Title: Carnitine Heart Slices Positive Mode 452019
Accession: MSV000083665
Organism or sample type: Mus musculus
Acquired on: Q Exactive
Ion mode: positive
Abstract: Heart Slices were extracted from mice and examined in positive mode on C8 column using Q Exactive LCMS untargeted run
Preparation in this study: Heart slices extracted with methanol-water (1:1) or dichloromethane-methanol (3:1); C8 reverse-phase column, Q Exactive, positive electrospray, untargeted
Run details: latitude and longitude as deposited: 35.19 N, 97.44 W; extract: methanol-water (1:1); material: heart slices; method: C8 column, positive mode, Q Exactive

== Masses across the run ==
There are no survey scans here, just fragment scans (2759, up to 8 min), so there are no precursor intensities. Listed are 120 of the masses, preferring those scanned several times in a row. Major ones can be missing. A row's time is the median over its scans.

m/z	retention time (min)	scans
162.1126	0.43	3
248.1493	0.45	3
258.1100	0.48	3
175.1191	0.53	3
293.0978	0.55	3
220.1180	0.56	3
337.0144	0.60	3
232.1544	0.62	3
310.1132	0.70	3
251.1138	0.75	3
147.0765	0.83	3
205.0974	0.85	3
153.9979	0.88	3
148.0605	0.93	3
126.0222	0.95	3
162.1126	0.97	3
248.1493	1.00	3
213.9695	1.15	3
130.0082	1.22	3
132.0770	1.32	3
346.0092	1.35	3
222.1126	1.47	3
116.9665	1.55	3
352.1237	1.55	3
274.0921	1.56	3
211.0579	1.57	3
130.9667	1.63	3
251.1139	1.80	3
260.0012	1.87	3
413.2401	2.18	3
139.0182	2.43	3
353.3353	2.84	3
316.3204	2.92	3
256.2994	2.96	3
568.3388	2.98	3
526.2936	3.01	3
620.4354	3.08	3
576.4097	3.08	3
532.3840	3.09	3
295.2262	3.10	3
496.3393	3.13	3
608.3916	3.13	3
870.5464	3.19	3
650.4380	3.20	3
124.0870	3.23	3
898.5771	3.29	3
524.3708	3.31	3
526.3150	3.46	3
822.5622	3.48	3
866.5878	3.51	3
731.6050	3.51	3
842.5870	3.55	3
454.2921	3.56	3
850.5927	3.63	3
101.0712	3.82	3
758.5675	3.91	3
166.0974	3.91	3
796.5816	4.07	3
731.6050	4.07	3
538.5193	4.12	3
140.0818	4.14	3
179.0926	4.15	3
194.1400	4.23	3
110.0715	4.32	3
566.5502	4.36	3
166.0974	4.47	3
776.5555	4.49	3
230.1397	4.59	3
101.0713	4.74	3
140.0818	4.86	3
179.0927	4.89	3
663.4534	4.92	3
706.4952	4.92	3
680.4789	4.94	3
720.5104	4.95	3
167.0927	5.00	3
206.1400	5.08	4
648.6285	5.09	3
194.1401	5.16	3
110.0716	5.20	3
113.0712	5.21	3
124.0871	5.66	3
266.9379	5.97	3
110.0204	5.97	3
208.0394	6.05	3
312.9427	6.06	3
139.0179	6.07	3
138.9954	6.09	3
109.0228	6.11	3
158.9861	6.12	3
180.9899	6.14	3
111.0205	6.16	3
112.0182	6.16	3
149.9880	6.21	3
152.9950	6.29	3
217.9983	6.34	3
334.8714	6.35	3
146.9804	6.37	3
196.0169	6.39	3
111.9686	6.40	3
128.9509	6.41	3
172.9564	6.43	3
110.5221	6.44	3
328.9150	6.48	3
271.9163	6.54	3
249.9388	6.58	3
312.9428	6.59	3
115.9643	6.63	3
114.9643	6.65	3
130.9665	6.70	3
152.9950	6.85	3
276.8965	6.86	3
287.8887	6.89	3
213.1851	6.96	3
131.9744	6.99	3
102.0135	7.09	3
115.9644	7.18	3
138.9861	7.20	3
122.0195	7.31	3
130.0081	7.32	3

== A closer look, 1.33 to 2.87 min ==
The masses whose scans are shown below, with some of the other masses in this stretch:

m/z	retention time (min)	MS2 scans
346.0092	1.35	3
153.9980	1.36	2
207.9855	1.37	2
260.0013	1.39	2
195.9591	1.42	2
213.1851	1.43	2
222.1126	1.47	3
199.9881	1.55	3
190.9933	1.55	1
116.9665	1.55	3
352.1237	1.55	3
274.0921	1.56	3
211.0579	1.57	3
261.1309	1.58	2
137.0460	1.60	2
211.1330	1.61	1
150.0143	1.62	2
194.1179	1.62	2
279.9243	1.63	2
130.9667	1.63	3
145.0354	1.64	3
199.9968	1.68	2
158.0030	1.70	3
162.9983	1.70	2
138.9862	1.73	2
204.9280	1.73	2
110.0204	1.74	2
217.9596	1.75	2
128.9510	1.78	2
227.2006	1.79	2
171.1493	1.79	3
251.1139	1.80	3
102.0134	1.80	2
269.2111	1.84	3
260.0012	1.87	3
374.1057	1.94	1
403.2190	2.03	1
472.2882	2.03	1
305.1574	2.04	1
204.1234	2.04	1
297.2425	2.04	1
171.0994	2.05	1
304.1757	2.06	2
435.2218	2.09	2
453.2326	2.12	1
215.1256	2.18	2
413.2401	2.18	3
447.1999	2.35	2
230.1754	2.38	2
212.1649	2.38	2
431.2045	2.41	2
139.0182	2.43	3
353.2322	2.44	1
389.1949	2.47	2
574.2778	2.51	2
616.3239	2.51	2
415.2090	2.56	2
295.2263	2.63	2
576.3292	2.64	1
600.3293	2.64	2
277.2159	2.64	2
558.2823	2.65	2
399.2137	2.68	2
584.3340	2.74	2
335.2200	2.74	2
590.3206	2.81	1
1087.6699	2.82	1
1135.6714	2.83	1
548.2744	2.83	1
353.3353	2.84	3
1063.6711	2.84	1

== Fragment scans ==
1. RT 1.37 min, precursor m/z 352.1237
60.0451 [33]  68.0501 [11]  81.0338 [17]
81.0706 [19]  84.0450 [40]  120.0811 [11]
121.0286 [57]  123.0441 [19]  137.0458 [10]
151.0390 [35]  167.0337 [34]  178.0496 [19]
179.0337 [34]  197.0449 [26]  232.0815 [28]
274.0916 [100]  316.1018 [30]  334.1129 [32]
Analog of Aceneuramic acid (CC(=O)NC(C(O)CC(=O)C(=O)O)C(O)C(O)C(O)CO); mass difference +42.0106, +C2H2O. So [M+H]+ of C13H21NO10. The formula is firmer than the structure.
Peak assignments: 60.0451 C2H6NO+ | 68.0501 C4H6N+ | 81.0338 C5H5O+ | 84.0450 C4H6NO+ | 121.0286 C7H5O2+ | 123.0441 C7H7O2+ | 151.0390 C8H7O3+ | 167.0337 C8H7O4+ | 178.0496 C9H8NO3+ | 179.0337 C9H7O4+ | 232.0815 C9H14NO6+ (loss of C4H8O4) | 274.0916 C11H16NO7+ (loss of C2H6O3) | 334.1129 C13H20NO9+ (loss of H2O)

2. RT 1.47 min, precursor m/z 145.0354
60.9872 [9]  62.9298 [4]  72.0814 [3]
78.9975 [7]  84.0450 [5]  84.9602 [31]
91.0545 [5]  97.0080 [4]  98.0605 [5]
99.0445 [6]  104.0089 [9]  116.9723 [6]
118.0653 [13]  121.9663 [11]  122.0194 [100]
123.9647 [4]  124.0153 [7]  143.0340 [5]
No formula scored well. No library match.

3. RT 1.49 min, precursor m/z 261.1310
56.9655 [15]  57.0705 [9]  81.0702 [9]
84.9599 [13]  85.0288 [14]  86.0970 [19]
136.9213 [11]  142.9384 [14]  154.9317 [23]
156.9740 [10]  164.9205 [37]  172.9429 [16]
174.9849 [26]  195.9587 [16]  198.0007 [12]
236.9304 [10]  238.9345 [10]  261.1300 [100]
Fragments with one fitting formula: 86.0970 C5H12N+, 81.0702 C6H9+, 57.0705 C4H9+. No formula scored well. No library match.

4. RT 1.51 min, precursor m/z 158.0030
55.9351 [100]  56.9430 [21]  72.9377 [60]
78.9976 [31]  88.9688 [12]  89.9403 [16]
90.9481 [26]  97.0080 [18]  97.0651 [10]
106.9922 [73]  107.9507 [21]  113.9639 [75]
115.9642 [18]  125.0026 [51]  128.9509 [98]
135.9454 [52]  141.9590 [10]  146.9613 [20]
Reads as inorganic or metal-containing ion. (p = 0.80)

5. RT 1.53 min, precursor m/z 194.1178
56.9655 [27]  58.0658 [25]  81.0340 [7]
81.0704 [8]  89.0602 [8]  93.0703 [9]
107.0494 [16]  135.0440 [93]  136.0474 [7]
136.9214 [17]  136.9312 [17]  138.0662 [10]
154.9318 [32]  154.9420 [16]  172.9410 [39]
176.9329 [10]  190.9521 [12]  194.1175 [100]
Likely formula C11H15NO2 ([M+H]+, ion C11H16NO2+).

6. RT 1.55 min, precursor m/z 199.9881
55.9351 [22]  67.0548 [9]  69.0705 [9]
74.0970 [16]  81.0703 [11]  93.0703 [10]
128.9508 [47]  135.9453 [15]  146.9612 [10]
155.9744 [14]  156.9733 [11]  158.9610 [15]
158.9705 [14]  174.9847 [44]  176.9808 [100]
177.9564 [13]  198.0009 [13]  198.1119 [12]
Reads as inorganic or metal-containing ion. (p = 0.80)

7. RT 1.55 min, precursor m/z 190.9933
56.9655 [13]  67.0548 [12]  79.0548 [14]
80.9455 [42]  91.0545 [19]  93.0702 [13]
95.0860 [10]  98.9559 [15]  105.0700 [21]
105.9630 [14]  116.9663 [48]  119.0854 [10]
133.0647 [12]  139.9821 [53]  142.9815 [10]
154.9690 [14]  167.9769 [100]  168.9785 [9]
Reads as inorganic or metal-containing ion. (p = 0.80)

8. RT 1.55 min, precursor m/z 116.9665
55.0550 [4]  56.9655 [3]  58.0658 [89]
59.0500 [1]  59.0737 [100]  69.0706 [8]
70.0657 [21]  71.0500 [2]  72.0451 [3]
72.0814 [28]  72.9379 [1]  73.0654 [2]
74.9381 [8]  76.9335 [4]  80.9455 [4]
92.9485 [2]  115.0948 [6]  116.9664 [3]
No formula scored well. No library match.

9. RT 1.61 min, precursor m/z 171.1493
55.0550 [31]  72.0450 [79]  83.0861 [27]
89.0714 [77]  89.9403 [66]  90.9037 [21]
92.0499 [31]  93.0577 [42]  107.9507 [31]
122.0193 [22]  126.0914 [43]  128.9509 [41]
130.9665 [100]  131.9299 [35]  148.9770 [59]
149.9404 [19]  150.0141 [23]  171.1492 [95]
Tentative composition C9H19N2O+. This scan alone may not settle the call.

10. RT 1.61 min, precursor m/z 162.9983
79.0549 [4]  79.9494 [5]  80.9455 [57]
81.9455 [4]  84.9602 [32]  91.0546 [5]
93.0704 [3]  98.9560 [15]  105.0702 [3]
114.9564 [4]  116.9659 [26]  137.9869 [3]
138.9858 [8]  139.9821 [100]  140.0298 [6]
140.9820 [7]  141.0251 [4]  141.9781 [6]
Reads as inorganic or metal-containing ion. (p = 0.80)

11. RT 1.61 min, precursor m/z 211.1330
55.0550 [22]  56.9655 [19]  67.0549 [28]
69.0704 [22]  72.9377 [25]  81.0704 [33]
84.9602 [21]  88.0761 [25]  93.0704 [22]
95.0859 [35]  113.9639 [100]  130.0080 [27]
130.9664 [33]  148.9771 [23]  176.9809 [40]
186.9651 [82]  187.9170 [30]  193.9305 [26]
Fragments with one fitting formula: 95.0859 C7H11+, 93.0704 C7H9+, 88.0761 C4H10NO+, 81.0704 C6H9+, 69.0704 C5H9+, 67.0549 C5H7+, 55.0550 C4H7+. No formula scored well. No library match.

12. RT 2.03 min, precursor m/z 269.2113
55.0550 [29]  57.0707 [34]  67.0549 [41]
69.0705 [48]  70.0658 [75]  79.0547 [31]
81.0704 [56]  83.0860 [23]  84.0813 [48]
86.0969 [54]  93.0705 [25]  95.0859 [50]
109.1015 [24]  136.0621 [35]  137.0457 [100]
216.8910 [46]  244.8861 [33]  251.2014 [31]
Losses from the precursor: H2O to 251.2014. Fragments with one fitting formula: 109.1015 C8H13+, 95.0859 C7H11+, 93.0705 C7H9+, 83.0860 C6H11+, 81.0704 C6H9+, 79.0547 C6H7+, 69.0705 C5H9+, 67.0549 C5H7+, 57.0707 C4H9+, 55.0550 C4H7+. No formula scored well. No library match.

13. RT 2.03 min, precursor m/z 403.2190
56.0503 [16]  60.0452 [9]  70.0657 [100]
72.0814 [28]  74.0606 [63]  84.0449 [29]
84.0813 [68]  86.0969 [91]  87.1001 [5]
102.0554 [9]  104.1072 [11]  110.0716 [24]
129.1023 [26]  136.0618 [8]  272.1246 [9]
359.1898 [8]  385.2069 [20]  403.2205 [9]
Fragments with one fitting formula: 110.0716 C5H8N3+, 104.1072 C5H14NO+, 102.0554 C4H8NO2+, 86.0969 C5H12N+, 84.0813 C5H10N+, 84.0449 C4H6NO+, 74.0606 C3H8NO+, 72.0814 C4H10N+, 70.0657 C4H8N+, 60.0452 C2H6NO+, 56.0503 C3H6N+. Candidate ion formulas, none certain: C17H31N4O7+ 0.25. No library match.

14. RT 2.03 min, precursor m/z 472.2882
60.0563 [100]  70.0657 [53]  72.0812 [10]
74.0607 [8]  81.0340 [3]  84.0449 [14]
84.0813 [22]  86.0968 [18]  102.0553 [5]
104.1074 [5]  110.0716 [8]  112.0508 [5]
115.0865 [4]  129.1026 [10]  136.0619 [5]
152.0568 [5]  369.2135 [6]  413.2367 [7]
Fragments with one fitting formula: 129.1026 C6H13N2O+, 112.0508 C4H6N3O+, 110.0716 C5H8N3+, 102.0553 C4H8NO2+, 86.0968 C5H12N+, 84.0813 C5H10N+, 84.0449 C4H6NO+, 74.0607 C3H8NO+, 72.0812 C4H10N+, 70.0657 C4H8N+. No formula scored well. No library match.

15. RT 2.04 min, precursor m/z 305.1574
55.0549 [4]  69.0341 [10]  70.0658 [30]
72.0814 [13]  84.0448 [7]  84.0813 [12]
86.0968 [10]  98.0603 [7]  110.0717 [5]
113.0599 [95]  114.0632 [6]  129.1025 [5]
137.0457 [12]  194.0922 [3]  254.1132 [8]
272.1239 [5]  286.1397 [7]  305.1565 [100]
Fragments with one fitting formula: 98.0603 C5H8NO+, 86.0968 C5H12N+, 84.0813 C5H10N+, 84.0448 C4H6NO+, 72.0814 C4H10N+, 70.0658 C4H8N+, 69.0341 C4H5O+. No formula scored well. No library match.

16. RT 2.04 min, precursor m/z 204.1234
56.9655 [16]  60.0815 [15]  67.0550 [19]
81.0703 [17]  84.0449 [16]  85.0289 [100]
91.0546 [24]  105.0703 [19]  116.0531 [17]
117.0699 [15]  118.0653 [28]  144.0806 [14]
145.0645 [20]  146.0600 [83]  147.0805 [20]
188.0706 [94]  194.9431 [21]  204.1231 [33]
Composition C9H18NO4+; not identified further.

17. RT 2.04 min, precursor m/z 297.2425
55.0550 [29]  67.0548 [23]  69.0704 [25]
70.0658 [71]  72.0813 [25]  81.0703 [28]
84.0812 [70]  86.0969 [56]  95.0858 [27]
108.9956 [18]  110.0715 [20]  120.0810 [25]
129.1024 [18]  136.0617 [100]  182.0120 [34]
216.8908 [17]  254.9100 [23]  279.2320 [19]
Losses from the precursor: H2O to 279.2320. Fragments with one fitting formula: 95.0858 C7H11+, 86.0969 C5H12N+, 84.0812 C5H10N+, 81.0703 C6H9+, 72.0813 C4H10N+, 70.0658 C4H8N+, 69.0704 C5H9+, 67.0548 C5H7+, 55.0550 C4H7+. No formula scored well. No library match.

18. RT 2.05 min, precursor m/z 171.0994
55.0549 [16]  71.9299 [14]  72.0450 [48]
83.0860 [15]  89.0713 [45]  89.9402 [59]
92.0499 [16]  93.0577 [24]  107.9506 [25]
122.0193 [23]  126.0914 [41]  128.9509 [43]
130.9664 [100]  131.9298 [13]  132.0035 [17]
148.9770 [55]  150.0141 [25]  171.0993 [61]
Tentative composition C12H12N+. What was isolated is the M+1 isotope of that ion.

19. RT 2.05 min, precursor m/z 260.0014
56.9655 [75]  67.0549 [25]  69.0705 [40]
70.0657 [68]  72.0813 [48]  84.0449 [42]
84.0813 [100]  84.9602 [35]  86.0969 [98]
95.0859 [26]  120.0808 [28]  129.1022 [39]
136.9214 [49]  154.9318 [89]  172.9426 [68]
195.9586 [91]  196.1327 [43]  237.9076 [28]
Likely calcium adduct ion: CaC6H10N3O4S+. (p = 0.53)

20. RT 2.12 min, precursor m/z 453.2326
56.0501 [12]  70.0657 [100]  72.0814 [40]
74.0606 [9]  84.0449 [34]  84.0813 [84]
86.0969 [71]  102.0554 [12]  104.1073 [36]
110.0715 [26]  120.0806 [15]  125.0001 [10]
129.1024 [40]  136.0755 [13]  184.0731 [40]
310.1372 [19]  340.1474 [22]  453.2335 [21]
Fragments with one fitting formula: 120.0806 C8H10N+, 110.0715 C5H8N3+, 104.1073 C5H14NO+, 102.0554 C4H8NO2+, 86.0969 C5H12N+, 84.0813 C5H10N+, 84.0449 C4H6NO+, 74.0606 C3H8NO+, 72.0814 C4H10N+, 70.0657 C4H8N+, 56.0501 C3H6N+. No formula scored well. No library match.

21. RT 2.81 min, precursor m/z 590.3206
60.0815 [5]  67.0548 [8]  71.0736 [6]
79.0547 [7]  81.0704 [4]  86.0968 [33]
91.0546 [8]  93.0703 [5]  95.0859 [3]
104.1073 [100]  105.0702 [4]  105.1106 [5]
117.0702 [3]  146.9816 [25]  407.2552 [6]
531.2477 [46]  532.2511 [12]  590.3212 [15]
Tentatively the lipid LPC 22:6 (C30H50NO7P, [M+Na]+). (p = 0.70).
Peak assignments: 60.0815 C3H10N+ | 67.0548 C5H7+ | 79.0547 C6H7+ | 81.0704 C6H9+ | 86.0968 C5H12N+ | 91.0546 C7H7+ | 93.0703 C7H9+ | 104.1073 C5H14NO+ | 146.9816 C2H5NaO4P+ | 531.2477 C27H41NaO7P+ (loss of C3H9N) | 590.3212 C30H50NNaO7P+ (precursor)

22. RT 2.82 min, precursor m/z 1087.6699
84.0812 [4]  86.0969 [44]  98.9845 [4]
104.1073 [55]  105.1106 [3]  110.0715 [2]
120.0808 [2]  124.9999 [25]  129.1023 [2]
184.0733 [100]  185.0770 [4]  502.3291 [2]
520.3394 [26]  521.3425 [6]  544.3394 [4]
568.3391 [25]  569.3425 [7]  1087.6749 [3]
Tentative composition C56H101N2O14P2+. (p = 0.59).
Peak assignments: 86.0969 C5H12N+ | 104.1073 C5H14NO+ | 124.9999 C2H6O4P+ | 184.0733 C5H15NO4P+ | 1087.6749 C56H101N2O14P2+ (precursor)

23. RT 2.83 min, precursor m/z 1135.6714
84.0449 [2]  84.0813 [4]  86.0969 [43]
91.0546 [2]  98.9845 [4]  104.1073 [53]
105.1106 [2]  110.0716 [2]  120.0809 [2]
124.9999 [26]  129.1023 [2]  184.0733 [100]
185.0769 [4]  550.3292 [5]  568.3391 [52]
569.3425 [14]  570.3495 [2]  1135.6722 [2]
Appears at about the same time as scan 21, and together they fit one molecule, C30H50NO7P, as [M+Na]+ there and [2M+H]+ here. The ion is then C60H101N2O14P2+.
Peak assignments: 86.0969 C5H12N+ | 98.9845 H4O4P+ | 104.1073 C5H14NO+ | 124.9999 C2H6O4P+ | 184.0733 C5H15NO4P+ | 1135.6722 C60H101N2O14P2+ (precursor)

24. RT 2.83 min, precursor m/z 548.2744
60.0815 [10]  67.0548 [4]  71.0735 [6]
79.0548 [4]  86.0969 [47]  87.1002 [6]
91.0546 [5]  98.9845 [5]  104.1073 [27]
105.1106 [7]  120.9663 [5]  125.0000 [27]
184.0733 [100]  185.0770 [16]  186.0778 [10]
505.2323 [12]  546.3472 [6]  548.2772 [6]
Tentative composition C27H44NNaO7P+. (p = 0.82).
Peak assignments: 60.0815 C3H10N+ | 67.0548 C5H7+ | 79.0548 C6H7+ | 86.0969 C5H12N+ | 91.0546 C7H7+ | 104.1073 C5H14NO+ | 505.2323 C25H39NaO7P+ (loss of C2H5N) | 548.2772 C27H44NNaO7P+ (precursor)

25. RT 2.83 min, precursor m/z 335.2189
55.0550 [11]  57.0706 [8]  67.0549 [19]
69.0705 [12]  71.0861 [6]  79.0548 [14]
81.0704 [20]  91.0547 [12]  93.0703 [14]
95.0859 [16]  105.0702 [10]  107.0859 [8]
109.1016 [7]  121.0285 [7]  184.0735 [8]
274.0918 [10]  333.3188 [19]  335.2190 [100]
Fragments with one fitting formula: 109.1016 C8H13+, 107.0859 C8H11+, 105.0702 C8H9+, 95.0859 C7H11+, 93.0703 C7H9+, 91.0547 C7H7+, 81.0704 C6H9+, 79.0548 C6H7+, 71.0861 C5H11+, 69.0705 C5H9+, 67.0549 C5H7+, 57.0706 C4H9+, 55.0550 C4H7+. No formula scored well. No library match.

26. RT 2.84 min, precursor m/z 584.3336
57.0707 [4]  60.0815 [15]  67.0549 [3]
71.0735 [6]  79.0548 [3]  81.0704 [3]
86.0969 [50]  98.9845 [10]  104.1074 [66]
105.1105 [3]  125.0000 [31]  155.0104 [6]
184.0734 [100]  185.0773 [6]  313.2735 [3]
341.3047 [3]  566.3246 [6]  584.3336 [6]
Tentatively the lipid LPC 22:6;O (C30H50NO8P, [M+H]+). (p = 0.59).
Peak assignments: 57.0707 C4H9+ | 60.0815 C3H10N+ | 86.0969 C5H12N+ | 98.9845 H4O4P+ | 104.1074 C5H14NO+ | 125.0000 C2H6O4P+ | 155.0104 C3H8O5P+ | 184.0734 C5H15NO4P+ | 566.3246 C30H49NO7P+ (loss of H2O) | 584.3336 C30H51NO8P+ (precursor)

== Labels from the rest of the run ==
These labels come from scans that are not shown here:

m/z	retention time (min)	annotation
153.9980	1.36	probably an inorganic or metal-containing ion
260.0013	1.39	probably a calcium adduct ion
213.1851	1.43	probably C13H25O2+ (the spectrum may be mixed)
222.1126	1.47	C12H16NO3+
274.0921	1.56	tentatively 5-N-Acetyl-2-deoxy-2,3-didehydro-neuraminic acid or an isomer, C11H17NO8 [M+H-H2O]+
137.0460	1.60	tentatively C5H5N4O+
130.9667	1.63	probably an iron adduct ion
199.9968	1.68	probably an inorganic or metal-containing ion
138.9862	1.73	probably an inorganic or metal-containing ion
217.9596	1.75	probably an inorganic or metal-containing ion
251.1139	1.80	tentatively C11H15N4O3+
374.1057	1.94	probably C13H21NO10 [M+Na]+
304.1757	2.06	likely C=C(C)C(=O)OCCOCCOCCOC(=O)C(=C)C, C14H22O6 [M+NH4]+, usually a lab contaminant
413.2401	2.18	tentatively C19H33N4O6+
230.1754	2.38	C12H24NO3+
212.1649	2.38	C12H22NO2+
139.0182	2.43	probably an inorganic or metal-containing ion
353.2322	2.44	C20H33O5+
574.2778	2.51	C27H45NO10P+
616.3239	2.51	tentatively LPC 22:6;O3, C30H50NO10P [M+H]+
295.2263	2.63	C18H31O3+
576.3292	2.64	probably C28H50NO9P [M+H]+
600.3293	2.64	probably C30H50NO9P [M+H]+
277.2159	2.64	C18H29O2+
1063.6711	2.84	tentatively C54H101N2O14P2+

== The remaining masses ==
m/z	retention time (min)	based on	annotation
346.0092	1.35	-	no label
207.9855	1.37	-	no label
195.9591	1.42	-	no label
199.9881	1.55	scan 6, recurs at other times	probably an inorganic or metal-containing ion (perhaps background, or a peak's tail)
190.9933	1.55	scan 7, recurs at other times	probably an inorganic or metal-containing ion (perhaps background, or a peak's tail)
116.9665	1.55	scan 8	no label
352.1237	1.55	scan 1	probably C13H21NO10 [M+H]+
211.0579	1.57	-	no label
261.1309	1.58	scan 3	no label
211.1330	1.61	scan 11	no label
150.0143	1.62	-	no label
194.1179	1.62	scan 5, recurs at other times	probably C11H15NO2 [M+H]+ (perhaps background, or a peak's tail)
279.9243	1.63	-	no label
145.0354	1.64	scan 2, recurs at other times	no label (perhaps background, or a peak's tail)
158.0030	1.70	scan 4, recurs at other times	probably an inorganic or metal-containing ion (perhaps background, or a peak's tail)
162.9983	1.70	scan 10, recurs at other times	probably an inorganic or metal-containing ion (perhaps background, or a peak's tail)
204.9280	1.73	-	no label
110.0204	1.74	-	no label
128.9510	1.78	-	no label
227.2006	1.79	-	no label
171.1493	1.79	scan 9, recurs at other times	tentatively C9H19N2O+ (perhaps background, or a peak's tail)
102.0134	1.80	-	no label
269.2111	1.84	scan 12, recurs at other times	no label (perhaps background, or a peak's tail)
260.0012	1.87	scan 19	probably a calcium adduct ion
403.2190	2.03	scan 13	no label
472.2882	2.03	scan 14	no label
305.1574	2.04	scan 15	no label
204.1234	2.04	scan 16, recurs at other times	probably C9H18NO4+ (perhaps background, or a peak's tail)
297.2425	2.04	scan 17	no label
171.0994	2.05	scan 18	perhaps an isotope peak of C12H12N+
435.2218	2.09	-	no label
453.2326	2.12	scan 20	no label
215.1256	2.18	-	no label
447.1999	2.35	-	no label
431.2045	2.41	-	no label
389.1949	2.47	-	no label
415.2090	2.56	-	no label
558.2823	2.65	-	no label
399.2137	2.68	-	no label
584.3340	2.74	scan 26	tentatively LPC 22:6;O, C30H50NO8P [M+H]+
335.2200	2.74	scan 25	no label
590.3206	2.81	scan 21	tentatively LPC 22:6, C30H50NO7P [M+Na]+
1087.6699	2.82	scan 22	tentatively C56H101N2O14P2+
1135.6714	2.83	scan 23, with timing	probably [2M+H]+ of the molecule that gives 590.3206 (tentatively LPC 22:6)
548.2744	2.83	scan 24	tentatively C27H44NNaO7P+
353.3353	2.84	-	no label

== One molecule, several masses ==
- At 2.81 min, 2 masses probably come from one molecule, tentatively LPC 22:6 (C30H50NO7P): 590.3206 [M+Na]+ and 1135.6714 [2M+H]+.